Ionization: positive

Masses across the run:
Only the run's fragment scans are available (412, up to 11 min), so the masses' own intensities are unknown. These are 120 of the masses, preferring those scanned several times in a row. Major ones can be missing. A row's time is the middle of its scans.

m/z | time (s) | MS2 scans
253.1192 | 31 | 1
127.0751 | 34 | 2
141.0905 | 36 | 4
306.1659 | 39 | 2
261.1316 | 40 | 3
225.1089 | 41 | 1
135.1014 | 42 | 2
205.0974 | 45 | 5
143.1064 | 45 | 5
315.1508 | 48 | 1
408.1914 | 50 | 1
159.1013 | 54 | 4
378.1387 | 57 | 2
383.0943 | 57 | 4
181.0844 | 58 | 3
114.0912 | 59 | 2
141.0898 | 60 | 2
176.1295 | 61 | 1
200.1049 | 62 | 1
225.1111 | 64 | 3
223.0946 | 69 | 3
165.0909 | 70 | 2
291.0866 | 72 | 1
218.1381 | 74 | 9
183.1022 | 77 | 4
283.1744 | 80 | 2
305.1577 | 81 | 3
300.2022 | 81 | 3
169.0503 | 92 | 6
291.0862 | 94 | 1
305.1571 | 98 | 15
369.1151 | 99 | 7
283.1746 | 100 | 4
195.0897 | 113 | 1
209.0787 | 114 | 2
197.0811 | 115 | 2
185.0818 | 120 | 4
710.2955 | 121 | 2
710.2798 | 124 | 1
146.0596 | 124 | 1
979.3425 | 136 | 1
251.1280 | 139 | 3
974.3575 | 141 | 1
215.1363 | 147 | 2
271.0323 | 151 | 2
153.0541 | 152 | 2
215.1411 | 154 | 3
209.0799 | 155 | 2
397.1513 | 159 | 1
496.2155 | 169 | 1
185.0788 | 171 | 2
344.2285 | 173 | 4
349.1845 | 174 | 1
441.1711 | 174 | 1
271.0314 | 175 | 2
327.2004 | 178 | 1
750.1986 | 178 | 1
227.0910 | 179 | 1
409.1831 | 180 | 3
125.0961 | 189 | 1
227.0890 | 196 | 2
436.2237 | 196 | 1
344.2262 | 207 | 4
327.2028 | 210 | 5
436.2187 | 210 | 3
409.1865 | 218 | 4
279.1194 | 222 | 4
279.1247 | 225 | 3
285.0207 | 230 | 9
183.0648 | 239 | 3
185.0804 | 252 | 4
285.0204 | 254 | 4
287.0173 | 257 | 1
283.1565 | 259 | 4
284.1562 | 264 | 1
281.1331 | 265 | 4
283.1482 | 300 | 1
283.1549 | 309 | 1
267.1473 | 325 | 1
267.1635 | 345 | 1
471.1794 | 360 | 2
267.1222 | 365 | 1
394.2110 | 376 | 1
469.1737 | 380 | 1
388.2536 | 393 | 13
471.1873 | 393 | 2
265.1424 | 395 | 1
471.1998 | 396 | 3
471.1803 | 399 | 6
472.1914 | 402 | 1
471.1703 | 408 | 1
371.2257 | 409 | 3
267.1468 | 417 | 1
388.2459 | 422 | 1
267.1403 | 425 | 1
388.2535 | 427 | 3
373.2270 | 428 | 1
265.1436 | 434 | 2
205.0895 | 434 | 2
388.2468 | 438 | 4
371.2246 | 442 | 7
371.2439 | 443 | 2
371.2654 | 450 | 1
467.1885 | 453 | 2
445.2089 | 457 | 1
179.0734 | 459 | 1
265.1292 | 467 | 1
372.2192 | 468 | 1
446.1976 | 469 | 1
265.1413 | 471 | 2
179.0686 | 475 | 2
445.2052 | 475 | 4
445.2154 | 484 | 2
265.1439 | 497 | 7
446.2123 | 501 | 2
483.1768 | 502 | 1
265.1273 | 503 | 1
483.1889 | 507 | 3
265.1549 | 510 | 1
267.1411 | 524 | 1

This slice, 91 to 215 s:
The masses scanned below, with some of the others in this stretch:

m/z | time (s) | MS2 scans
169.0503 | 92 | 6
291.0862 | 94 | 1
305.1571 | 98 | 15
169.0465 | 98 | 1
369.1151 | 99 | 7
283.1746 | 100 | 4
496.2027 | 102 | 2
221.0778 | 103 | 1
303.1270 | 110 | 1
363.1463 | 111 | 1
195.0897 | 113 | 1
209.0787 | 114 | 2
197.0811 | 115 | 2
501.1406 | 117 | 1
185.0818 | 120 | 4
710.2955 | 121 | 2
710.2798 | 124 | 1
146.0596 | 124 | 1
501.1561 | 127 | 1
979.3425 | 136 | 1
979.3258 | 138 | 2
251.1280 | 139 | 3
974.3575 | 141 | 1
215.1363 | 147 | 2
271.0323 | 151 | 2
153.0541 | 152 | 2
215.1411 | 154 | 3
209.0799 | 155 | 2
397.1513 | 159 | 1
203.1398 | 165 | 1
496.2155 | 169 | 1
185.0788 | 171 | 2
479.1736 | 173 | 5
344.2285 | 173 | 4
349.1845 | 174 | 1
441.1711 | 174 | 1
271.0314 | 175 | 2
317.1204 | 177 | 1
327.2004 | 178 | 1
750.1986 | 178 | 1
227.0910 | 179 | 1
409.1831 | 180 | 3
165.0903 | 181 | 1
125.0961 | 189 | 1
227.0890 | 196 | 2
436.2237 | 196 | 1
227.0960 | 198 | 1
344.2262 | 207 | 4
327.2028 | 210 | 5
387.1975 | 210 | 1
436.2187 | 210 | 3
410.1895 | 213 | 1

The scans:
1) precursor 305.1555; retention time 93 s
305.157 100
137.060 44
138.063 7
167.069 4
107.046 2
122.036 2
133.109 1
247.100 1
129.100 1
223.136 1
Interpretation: [M+Na]+ of C12H26O7; a weak lead is Hexaethylene glycol, OCCOCCOCCOCCOCCOCCO or something close to it. This ion alone may not settle the call.
Peak assignments: m/z 305.157 C12H26NaO7+ precursor | m/z 137.060 C8H9O2+

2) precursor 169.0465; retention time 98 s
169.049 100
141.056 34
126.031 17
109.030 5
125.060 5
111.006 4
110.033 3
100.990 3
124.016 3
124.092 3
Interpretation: No confident match or formula.

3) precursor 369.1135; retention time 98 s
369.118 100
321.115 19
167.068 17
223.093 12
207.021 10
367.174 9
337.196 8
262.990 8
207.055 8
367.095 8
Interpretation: Not annotated.

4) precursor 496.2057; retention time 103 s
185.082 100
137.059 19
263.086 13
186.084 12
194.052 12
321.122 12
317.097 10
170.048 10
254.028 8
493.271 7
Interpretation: Unknown.

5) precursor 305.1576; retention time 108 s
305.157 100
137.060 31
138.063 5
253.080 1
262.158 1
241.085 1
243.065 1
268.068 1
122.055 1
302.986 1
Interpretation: [M+Na]+ of C12H26O7; probably Hexaethylene glycol, OCCOCCOCCOCCOCCOCCO or a near isomer. This ion alone may not settle the call.
Peak assignments: m/z 305.157 C12H26NaO7+ precursor | m/z 137.060 C8H9O2+

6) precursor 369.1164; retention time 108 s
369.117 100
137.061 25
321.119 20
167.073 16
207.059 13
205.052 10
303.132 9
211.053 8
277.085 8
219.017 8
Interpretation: Ion formula probably C15H22NaO9+. A better scan would help confirm this.

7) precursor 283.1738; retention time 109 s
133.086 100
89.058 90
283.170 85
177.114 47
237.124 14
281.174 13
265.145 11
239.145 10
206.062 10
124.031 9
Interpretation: Comes out with scan 5, and together they fit one molecule, C12H26O7, as [M+Na]+ there and [M+H]+ here. Without that clue: Small ions: 133.086 C6H13O3+. Possible markers: 133.086 (polyethylene glycol unit).

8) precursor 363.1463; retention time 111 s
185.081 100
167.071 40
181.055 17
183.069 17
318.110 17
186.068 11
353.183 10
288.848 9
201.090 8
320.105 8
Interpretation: Ion formula probably C17H20FN4O4+.
Peak assignments: m/z 201.090 C13H13O2+ loss of C4H7FN4O2 | m/z 185.081 C9H13O4+ loss of C8H7FN4 | m/z 183.069 C9H10FNO2+•
Possible structures for C17H19FN4O4 [M+H]+ (probability): Marbofloxacin, CN1CCN(c2c(F)cc3c(=O)c(C(=O)O)cn4c3c2OCN4C)CC1 (0.07) | Cn1nnnc1C(C=CC(O)CC(O)CC(=O)O)=Cc1ccc(F)cc1 (0.03) | none of these (0.90)

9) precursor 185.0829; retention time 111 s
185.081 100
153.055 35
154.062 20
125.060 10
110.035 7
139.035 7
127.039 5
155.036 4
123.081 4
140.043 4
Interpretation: Small ions: 127.039 C6H7O3+, 125.060 C7H9O2+.

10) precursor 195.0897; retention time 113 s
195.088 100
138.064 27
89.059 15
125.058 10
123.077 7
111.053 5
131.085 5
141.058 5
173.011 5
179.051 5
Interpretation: Neutral losses: 3 H2O to 141.058. Small ions: 131.085 C10H11+, 89.059 C4H9O2+. Possible markers: 89.059 (polyethylene glycol unit).

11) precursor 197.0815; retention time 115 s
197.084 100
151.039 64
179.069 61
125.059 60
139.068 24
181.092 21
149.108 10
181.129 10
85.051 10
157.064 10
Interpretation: Neutral losses: C2H6O to 151.039. Small ions: 125.059 C7H9O2+.

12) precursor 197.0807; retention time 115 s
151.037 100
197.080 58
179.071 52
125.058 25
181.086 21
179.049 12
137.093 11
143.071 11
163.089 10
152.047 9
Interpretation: The ion is C10H13O4+. A better scan would help confirm this.

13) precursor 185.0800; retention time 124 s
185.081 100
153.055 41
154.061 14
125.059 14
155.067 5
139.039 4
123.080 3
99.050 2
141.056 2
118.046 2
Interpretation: [M+H]+ of C9H12O4; probably 3,4,5-Trimethoxyphenol, COc1cc(O)cc(OC)c1OC or a near isomer.
Peak assignments: m/z 185.081 C9H13O4+ precursor | m/z 153.055 C8H9O3+ loss of CH4O | m/z 139.039 C7H7O3+ loss of C2H6O | m/z 125.059 C7H9O2+ loss of C2H4O2 | m/z 123.080 C8H11O+ loss of CH2O3
Possible structures for C9H12O4 [M+H]+ (probability): 3,4,5-Trimethoxyphenol, COc1cc(O)cc(OC)c1OC (0.33) | 2,4,5-trimethoxyphenol, COc1cc(OC)c(OC)cc1O (0.15) | 2,3,5-trimethoxyphenol, COc1cc(O)c(OC)c(OC)c1 (0.04) | 2,4,6-Trimethoxyphenol, COc1cc(OC)c(O)c(OC)c1 (0.04) | none of these (0.44)

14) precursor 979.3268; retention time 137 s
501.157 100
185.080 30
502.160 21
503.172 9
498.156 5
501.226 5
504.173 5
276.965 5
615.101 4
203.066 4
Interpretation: Ion formula probably C40H60NaO26+.
Peak assignments: m/z 501.157 C20H30NaO13+ | m/z 185.080 C9H13O4+

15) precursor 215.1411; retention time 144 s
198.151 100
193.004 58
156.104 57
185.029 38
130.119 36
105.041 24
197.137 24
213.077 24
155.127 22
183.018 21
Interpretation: No annotation.

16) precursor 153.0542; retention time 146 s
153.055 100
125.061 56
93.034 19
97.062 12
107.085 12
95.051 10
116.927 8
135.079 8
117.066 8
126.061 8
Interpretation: C8H9O3+; most likely C8H8O3 as [M+H]+. No structure assigned.

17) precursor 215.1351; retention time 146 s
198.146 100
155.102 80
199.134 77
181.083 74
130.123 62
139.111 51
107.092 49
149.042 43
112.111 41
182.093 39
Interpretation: Small ions: 130.123 C7H16NO+.

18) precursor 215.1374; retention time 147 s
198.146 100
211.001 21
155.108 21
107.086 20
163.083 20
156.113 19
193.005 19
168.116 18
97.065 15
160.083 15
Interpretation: Small ions: 156.113 C7H14N3O+, 97.065 C6H9O+.

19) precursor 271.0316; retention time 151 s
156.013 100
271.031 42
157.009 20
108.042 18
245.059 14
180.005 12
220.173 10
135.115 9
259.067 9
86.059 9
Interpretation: The ion is C9H11N4O2S2+.

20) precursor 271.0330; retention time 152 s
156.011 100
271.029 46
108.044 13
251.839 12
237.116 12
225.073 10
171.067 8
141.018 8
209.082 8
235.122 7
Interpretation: [M+H]+ of C9H10N4O2S2; best candidate, uncertain: sulfamethizole, Cc1nnc(NS(=O)(=O)c2ccc(N)cc2)s1. A better scan would help confirm this.
Peak assignments: m/z 271.029 C9H11N4O2S2+ precursor | m/z 171.067 C9H7N4+ | m/z 156.011 C6H6NO2S+ loss of C3H5N3S | m/z 108.044 C6H6NO+ loss of C3H5N3OS2
Possible structures for C9H10N4O2S2 [M+H]+ (probability): sulfamethizole, Cc1nnc(NS(=O)(=O)c2ccc(N)cc2)s1 (0.52) | none of these (0.48)

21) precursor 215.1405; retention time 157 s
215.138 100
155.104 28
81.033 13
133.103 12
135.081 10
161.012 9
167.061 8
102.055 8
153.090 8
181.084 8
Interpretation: Small ions: 135.081 C9H11O+, 102.055 C4H8NO2+, 81.033 C5H5O+.

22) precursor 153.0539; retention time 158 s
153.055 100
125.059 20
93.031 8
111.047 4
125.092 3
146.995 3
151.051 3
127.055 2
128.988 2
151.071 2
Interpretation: Ion formula probably C8H9O3+. A better scan would help confirm this.

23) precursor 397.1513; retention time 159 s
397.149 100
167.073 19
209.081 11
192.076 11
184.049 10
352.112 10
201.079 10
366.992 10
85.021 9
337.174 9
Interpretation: Ion formula probably C19H25O9+. A better scan would help confirm this.

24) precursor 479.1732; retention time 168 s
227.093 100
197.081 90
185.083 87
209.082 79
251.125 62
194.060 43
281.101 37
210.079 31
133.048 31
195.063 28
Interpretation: Ion formula probably C20H31O13+. A better scan would help confirm this.

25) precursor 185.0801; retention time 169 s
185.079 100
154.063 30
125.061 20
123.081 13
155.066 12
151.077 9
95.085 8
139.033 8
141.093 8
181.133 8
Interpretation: The ion is C9H13O4+. May be an in-source fragment.

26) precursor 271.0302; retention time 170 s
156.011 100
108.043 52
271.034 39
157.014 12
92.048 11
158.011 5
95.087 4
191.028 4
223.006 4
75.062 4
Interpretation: Tentative formulas, best first: C11H12ClN2O2S+ 0.17. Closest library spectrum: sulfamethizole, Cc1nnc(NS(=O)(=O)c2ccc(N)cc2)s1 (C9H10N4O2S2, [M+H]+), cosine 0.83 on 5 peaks; too weak to name it.

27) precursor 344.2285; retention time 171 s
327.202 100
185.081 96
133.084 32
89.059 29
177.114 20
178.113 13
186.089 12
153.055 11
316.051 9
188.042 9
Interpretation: Neutral losses: NH3 to 327.202. Small ions: 89.059 C4H9O2+. Possible markers: 89.059 (polyethylene glycol unit).

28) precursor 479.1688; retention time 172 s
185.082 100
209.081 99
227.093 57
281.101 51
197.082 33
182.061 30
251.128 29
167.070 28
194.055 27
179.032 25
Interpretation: No confident match or formula.

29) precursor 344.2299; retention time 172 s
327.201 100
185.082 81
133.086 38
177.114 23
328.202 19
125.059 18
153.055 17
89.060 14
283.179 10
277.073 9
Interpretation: Small ions: 133.086 C6H13O3+, 89.060 C4H9O2+. Possible markers: 133.086 (polyethylene glycol unit).

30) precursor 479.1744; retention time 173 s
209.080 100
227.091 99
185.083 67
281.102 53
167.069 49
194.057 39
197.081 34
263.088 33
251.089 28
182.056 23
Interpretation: [M+H]+ of C20H30O13; probably Kelampayoside A, COc1cc(OC2OC(COC3OCC(O)(CO)C3O)C(O)C(O)C2O)cc(OC)c1OC or a near isomer. Class: Organooxygen compounds.
Peak assignments: m/z 281.102 C14H17O6+ loss of C6H14O7 | m/z 227.091 C11H15O5+ | m/z 209.080 C11H13O4+ | m/z 197.081 C10H13O4+ | m/z 194.057 C10H10O4+• | m/z 182.056 C9H10O4+• | m/z 167.069 C9H11O3+
Possible structures for C20H30O13 [M+H]+ (probability): Kelampayoside A, COc1cc(OC2OC(COC3OCC(O)(CO)C3O)C(O)C(O)C2O)cc(OC)c1OC (0.23) | COc1cc(OC2OC(COC3OCC(O)C(O)C3O)C(O)C(O)C2O)cc(OC)c1OC (0.03) | none of these (0.74)

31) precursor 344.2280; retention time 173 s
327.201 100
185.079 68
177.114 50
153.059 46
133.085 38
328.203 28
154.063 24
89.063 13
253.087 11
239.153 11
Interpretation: Ion formula probably C14H34NO8+. This ion alone may not settle the call.

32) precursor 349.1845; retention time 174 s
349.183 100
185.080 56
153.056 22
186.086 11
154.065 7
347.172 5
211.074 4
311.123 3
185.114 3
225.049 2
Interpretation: [M+Na]+ of C14H30O8; a weak lead is heptaethylene glycol, OCCOCCOCCOCCOCCOCCOCCO or something close to it. This ion alone may not settle the call.
Peak assignments: m/z 349.183 C14H30NaO8+ precursor | m/z 185.114 C8H18NaO3+ loss of C6H12O5 | m/z 185.080 C9H13O4+

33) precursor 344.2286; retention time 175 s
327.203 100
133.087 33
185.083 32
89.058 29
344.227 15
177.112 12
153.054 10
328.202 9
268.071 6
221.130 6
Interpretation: Appears at about the same time as scan 32, and the two masses fit one molecule, C14H30O8, as [M+Na]+ there and [M+NH4]+ here. Going by this scan only: Neutral losses: NH3 to 327.203.

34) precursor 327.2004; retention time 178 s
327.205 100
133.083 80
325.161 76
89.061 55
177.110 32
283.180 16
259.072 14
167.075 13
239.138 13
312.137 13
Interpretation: No annotation.

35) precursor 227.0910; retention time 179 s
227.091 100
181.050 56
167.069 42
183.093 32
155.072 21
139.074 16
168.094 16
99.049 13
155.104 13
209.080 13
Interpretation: Ion formula probably C11H15O5+.

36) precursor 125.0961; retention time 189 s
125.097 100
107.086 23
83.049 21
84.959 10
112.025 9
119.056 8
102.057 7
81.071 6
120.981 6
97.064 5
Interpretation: C8H13O+; most likely C8H12O as [M+H]+. No structure assigned.

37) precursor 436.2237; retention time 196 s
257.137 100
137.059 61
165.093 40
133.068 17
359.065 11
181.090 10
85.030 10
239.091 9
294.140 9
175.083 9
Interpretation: Ion formula probably C25H30N3O4+.
Peak assignments: m/z 257.137 C11H19N3O4+• | m/z 137.059 C8H9O2+

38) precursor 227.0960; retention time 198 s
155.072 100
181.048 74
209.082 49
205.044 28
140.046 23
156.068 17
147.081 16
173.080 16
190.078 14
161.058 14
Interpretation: Not annotated.

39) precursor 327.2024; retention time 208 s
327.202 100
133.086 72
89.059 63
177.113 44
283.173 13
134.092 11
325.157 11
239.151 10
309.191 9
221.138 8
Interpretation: Ion formula probably C14H31O8+. May be an in-source fragment.
Peak assignments: m/z 327.202 C14H31O8+ precursor | m/z 309.191 C14H29O7+ loss of H2O | m/z 221.138 C10H21O5+ loss of C4H10O3 | m/z 133.086 C6H13O3+ loss of C8H18O5 | m/z 89.059 C4H9O2+

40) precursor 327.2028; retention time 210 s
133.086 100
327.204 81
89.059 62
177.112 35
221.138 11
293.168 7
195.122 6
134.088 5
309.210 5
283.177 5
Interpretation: Small ions: 133.086 C6H13O3+, 89.059 C4H9O2+. Possible markers: 133.086 (polyethylene glycol unit), 89.059 (polyethylene glycol unit). Tentative formulas, best first: C15H27N4O4+ 0.15; C14H31O8+ 0.09.

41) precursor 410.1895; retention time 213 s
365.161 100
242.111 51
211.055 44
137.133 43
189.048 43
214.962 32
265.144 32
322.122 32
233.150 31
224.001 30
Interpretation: Small ions: 137.133 C10H17+.

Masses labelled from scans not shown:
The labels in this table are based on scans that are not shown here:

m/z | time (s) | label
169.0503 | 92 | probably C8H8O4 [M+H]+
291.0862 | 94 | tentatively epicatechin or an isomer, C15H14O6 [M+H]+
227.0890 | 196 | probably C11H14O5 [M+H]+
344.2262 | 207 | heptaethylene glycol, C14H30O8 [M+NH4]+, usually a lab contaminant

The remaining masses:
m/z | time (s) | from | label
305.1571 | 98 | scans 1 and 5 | likely Hexaethylene glycol or an isomer, C12H26O7 [M+Na]+, usually a lab contaminant
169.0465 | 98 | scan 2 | unlabelled
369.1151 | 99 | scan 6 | tentatively C15H22NaO9+
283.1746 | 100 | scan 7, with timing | probably [M+H]+ of the molecule that gives 305.1571 (likely Hexaethylene glycol or an isomer), usually a lab contaminant
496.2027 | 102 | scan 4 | unlabelled
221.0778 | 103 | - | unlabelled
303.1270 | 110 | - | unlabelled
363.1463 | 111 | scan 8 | tentatively C17H20FN4O4+
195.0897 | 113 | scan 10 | unlabelled
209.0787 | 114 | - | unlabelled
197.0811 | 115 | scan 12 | probably C10H13O4+
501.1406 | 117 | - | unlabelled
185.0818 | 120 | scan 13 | likely 3,4,5-Trimethoxyphenol or an isomer, C9H12O4 [M+H]+
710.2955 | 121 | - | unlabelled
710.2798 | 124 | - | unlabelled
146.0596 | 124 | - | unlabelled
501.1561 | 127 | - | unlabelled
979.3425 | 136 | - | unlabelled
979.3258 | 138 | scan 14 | tentatively C40H60NaO26+
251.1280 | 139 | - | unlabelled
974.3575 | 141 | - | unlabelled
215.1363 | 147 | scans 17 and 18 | unlabelled
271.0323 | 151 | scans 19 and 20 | tentatively sulfamethizole, C9H10N4O2S2 [M+H]+, often an added standard
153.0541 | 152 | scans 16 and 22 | probably C8H8O3 [M+H]+
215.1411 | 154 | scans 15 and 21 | unlabelled
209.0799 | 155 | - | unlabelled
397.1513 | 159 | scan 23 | tentatively C19H25O9+
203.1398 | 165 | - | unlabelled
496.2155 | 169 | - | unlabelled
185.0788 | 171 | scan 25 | probably C9H13O4+
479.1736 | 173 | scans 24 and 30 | likely Kelampayoside A or an isomer, C20H30O13 [M+H]+
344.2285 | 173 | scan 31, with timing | probably [M+NH4]+ of the molecule that gives 349.1845 (tentatively heptaethylene glycol or an isomer), usually a lab contaminant
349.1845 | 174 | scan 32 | tentatively heptaethylene glycol or an isomer, C14H30O8 [M+Na]+, usually a lab contaminant
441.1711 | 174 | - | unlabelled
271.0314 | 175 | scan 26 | unlabelled
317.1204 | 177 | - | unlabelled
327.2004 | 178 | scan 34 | unlabelled
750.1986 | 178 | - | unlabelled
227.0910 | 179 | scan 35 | tentatively C11H15O5+
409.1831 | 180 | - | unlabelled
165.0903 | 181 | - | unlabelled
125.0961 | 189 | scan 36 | probably C8H12O [M+H]+
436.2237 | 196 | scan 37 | tentatively C25H30N3O4+
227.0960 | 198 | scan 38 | unlabelled
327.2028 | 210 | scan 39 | tentatively C14H31O8+
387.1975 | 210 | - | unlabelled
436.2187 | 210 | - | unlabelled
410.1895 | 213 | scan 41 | unlabelled

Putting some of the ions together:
- At 98 s, 2 masses probably come from one molecule, likely Hexaethylene glycol or an isomer (C12H26O7), usually a lab contaminant: 305.1571 [M+Na]+ and 283.1746 [M+H]+.
- At 174 s, 2 masses probably come from one molecule, tentatively heptaethylene glycol or an isomer (C14H30O8), usually a lab contaminant: 349.1845 [M+Na]+ and 344.2285 [M+NH4]+.